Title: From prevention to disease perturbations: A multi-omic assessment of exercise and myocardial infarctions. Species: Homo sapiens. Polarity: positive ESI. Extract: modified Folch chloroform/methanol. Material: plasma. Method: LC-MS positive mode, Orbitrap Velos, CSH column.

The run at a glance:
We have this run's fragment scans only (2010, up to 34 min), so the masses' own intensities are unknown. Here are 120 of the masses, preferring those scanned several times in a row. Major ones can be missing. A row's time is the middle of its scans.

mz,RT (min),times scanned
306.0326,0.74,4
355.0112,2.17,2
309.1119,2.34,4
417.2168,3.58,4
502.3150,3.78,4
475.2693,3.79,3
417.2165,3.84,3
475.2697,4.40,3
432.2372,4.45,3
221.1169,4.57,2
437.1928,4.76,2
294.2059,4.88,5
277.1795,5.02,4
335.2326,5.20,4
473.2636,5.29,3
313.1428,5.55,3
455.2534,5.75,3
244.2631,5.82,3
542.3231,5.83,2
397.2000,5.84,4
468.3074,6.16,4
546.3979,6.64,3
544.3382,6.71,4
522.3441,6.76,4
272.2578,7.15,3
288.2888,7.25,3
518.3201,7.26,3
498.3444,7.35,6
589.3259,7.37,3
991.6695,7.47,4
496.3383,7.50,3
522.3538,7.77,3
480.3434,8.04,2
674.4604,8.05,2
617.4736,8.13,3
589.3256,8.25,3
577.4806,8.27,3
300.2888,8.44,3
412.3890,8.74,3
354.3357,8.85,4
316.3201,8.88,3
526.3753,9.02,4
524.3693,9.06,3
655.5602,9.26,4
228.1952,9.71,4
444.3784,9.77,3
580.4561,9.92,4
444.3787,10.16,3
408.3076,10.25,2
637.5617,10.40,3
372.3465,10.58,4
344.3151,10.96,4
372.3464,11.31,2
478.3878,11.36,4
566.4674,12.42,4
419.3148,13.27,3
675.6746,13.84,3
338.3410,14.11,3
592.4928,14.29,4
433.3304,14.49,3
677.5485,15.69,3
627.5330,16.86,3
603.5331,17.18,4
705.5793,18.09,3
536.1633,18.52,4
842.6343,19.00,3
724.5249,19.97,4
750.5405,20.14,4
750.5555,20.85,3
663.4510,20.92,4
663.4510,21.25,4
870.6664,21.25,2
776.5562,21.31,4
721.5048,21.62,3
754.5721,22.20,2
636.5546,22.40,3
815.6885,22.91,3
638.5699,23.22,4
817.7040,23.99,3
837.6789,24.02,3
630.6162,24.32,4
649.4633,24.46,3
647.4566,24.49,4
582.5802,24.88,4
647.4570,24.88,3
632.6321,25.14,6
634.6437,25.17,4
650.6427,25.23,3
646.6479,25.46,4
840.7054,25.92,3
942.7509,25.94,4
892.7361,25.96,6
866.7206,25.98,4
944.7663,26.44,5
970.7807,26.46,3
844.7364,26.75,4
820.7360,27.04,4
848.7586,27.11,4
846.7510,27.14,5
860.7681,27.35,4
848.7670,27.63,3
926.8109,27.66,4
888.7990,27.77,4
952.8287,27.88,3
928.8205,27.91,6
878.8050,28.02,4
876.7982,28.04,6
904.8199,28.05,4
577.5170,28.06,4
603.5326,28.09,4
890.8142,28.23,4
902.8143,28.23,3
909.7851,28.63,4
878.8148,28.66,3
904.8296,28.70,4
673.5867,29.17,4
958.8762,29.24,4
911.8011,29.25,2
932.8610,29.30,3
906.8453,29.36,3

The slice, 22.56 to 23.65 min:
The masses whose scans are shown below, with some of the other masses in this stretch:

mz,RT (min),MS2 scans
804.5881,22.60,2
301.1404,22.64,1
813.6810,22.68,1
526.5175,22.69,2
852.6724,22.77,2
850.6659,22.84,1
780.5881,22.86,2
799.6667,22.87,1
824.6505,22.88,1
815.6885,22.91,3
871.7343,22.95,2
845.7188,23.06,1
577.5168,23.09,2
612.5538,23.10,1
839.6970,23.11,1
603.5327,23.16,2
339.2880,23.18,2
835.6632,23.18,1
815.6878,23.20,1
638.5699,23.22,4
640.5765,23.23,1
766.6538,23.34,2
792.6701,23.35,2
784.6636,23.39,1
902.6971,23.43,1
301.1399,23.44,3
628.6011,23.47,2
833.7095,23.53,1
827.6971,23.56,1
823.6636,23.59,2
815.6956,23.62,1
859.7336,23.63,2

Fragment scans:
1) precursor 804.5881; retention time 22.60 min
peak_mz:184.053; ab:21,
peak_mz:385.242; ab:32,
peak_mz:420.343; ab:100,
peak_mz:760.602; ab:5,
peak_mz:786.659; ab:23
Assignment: Tentative composition C47H83NO7P+.

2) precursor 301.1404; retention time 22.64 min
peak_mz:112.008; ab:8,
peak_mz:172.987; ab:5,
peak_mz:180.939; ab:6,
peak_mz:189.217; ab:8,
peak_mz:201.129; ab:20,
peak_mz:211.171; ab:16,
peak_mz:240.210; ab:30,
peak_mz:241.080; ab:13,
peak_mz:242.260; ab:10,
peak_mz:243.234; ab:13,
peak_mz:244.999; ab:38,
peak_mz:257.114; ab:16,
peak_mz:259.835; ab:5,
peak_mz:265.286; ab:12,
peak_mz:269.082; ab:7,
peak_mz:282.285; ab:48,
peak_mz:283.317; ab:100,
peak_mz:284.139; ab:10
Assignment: Tentative composition C16H22NaO4+. This scan alone may not settle the call.

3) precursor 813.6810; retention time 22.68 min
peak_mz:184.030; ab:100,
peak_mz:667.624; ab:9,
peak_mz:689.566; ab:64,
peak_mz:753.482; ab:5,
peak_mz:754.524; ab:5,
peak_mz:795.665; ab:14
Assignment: A weak lead: SM 42:2;O2, C47H93N2O6P, [M+H]+. This scan alone may not settle the call.

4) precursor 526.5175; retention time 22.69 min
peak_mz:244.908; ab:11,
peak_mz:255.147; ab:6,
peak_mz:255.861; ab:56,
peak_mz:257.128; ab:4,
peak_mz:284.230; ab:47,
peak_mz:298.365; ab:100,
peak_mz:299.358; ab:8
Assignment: The ion is C33H68NO3+. This scan alone may not settle the call.

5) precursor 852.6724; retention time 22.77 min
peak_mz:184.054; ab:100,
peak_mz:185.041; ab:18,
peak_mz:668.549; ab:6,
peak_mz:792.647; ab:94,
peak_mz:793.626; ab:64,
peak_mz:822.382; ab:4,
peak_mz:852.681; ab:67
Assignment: Tentative composition C50H93NO7P+. What was isolated is the M+2 isotope of that ion.

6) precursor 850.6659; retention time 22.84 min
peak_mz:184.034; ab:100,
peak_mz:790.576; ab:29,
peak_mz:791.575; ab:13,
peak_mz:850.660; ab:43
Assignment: Tentative composition C50H93NO7P+. Much of the strong signal is not assigned to this ion.

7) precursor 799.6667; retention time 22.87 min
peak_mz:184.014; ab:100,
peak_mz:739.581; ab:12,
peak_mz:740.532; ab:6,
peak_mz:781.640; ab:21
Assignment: Tentative composition C46H92N2O6P+. This scan alone may not settle the call.

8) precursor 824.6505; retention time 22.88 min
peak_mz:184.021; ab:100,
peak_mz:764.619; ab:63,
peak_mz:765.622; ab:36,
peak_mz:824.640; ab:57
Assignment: Tentative composition C48H91NO7P+. This scan alone may not settle the call. Much of the strong signal is not assigned to this ion.

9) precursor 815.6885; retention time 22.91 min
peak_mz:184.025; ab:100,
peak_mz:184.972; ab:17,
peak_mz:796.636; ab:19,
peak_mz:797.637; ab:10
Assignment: Tentative composition C47H94N2O6P+. What was isolated is the M+2 isotope of that ion.

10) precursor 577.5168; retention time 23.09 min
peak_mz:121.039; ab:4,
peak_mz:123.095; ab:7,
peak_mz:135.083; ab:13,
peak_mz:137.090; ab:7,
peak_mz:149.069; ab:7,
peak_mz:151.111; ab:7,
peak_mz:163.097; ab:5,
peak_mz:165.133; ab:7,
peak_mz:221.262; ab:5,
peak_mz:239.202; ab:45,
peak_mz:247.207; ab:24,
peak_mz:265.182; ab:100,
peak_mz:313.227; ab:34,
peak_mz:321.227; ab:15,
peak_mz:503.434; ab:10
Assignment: Tentative composition C37H69O4+. This scan alone may not settle the call.

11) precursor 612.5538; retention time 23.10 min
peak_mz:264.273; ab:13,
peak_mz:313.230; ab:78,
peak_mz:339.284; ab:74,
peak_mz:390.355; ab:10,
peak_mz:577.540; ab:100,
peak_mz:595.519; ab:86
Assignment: Tentative composition C37H74NO5+.

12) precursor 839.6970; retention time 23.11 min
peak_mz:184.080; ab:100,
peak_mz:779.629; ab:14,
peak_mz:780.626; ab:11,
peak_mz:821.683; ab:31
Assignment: Losses from the precursor: C3H9N to 780.626. Tentative composition C49H96N2O6P+. This scan alone may not settle the call.

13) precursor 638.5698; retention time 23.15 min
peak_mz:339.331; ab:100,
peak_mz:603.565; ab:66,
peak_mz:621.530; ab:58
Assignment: Tentative composition C39H76NO5+. Much of the strong signal is not assigned to this ion.

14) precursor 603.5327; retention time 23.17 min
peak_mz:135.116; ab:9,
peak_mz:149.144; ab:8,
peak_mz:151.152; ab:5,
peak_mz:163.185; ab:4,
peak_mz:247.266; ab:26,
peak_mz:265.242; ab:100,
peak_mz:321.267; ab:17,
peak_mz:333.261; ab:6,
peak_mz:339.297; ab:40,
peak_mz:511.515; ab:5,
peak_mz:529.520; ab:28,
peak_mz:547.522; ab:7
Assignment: Tentative composition C39H71O4+. Much of the strong signal is not assigned to this ion.

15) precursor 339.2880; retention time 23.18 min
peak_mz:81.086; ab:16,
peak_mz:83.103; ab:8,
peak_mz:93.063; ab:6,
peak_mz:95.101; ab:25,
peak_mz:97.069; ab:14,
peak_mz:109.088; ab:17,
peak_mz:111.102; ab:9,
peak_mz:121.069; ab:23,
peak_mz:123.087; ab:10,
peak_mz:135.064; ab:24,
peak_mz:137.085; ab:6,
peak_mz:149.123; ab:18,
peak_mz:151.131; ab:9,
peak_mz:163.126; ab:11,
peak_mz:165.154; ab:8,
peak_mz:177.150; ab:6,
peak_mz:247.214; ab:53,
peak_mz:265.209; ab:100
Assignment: The ion is C21H39O3+. This scan alone may not settle the call. Much of the strong signal is not assigned to this ion.

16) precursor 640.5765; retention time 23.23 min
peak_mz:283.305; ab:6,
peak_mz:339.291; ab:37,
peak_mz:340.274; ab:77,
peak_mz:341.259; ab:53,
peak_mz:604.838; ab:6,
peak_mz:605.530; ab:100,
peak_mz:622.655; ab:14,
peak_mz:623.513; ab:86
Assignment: Tentative composition C39H76NO5+. What was isolated is the M+2 isotope of that ion.

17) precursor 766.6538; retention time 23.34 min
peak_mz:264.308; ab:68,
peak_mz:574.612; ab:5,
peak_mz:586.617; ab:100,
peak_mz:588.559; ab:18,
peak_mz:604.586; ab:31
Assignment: The ion is C46H88NO7+. This scan alone may not settle the call.

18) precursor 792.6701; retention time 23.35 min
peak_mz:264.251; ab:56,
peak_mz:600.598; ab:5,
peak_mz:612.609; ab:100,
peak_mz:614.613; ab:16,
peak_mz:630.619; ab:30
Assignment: Losses from the precursor: C6H10O5 to 630.619, C6H12O6 to 612.609. Fragment formulas: 630.619 C42H80NO2+, 612.609 C42H78NO+. A weak lead: HexCer 42:2;O2, C48H91NO8, [M+H-H2O]+.

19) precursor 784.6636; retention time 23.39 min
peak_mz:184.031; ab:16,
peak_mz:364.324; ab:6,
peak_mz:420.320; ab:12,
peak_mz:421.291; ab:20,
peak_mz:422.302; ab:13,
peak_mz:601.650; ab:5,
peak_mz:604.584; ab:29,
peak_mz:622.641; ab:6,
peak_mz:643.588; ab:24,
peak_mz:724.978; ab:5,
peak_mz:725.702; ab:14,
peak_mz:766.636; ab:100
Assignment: Tentative composition C46H90NO8+. This scan alone may not settle the call.

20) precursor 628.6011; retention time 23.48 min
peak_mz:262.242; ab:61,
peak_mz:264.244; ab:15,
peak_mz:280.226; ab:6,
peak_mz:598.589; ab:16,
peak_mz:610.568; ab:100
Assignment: A weak lead: Cer 42:3;O2, C42H79NO3, [M+H-H2O]+. This scan alone may not settle the call.

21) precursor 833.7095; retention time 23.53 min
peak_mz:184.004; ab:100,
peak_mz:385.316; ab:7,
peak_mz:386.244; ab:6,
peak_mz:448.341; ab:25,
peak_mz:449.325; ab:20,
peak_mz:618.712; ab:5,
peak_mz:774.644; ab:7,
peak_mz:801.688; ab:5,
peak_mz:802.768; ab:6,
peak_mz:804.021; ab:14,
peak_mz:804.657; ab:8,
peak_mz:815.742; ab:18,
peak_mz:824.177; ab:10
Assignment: Tentative composition C47H98N2O7P+. This scan alone may not settle the call.

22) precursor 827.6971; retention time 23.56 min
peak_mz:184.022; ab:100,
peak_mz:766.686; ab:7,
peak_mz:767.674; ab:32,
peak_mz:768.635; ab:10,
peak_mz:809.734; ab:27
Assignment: Tentative composition C48H96N2O6P+. This scan alone may not settle the call. Much of the strong signal is not assigned to this ion.

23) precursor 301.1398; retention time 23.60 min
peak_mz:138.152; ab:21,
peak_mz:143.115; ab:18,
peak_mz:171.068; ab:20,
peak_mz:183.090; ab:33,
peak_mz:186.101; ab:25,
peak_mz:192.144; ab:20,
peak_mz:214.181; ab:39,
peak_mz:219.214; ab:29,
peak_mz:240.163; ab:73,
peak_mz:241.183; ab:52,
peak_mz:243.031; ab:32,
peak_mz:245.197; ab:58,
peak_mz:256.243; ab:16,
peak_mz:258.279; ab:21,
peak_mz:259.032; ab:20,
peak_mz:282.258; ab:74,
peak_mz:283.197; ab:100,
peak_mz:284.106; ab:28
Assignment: Tentative composition C16H22NaO4+. This scan alone may not settle the call.

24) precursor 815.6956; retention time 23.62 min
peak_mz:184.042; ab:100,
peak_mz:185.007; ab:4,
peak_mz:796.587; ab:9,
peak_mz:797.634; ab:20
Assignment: The ion is C47H96N2O6P+. This scan alone may not settle the call.

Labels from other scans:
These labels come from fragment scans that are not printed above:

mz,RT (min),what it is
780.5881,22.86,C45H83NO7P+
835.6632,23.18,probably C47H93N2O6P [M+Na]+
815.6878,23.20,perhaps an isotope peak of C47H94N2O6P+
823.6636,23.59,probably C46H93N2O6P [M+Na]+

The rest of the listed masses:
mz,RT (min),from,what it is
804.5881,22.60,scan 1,tentatively C47H83NO7P+
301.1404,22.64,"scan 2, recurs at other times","tentatively C16H22NaO4+ (perhaps background, or a peak's tail)"
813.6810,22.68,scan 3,"tentatively SM 42:2;O2, C47H93N2O6P [M+H]+"
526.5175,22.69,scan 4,probably C33H68NO3+
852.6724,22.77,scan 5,perhaps an isotope peak of C50H93NO7P+
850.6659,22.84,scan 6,tentatively C50H93NO7P+ (the spectrum may be mixed)
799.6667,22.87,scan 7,tentatively C46H92N2O6P+
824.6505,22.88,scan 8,tentatively C48H91NO7P+ (the spectrum may be mixed)
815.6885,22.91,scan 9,perhaps an isotope peak of C47H94N2O6P+
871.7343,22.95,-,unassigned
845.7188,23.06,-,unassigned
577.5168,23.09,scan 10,tentatively C37H69O4+
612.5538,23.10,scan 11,tentatively C37H74NO5+
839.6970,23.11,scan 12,tentatively C49H96N2O6P+
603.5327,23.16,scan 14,tentatively C39H71O4+ (the spectrum may be mixed)
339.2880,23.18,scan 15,probably C21H39O3+ (the spectrum may be mixed)
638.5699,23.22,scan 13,tentatively C39H76NO5+ (the spectrum may be mixed)
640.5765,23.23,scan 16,perhaps an isotope peak of C39H76NO5+
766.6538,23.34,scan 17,probably C46H88NO7+
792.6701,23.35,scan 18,"tentatively HexCer 42:2;O2, C48H91NO8 [M+H-H2O]+"
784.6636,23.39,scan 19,tentatively C46H90NO8+
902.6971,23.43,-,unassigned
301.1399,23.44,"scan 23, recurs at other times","tentatively C16H22NaO4+ (perhaps background, or a peak's tail)"
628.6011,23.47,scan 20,"tentatively Cer 42:3;O2, C42H79NO3 [M+H-H2O]+"
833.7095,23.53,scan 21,tentatively C47H98N2O7P+
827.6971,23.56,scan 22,tentatively C48H96N2O6P+ (the spectrum may be mixed)
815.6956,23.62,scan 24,probably C47H96N2O6P+
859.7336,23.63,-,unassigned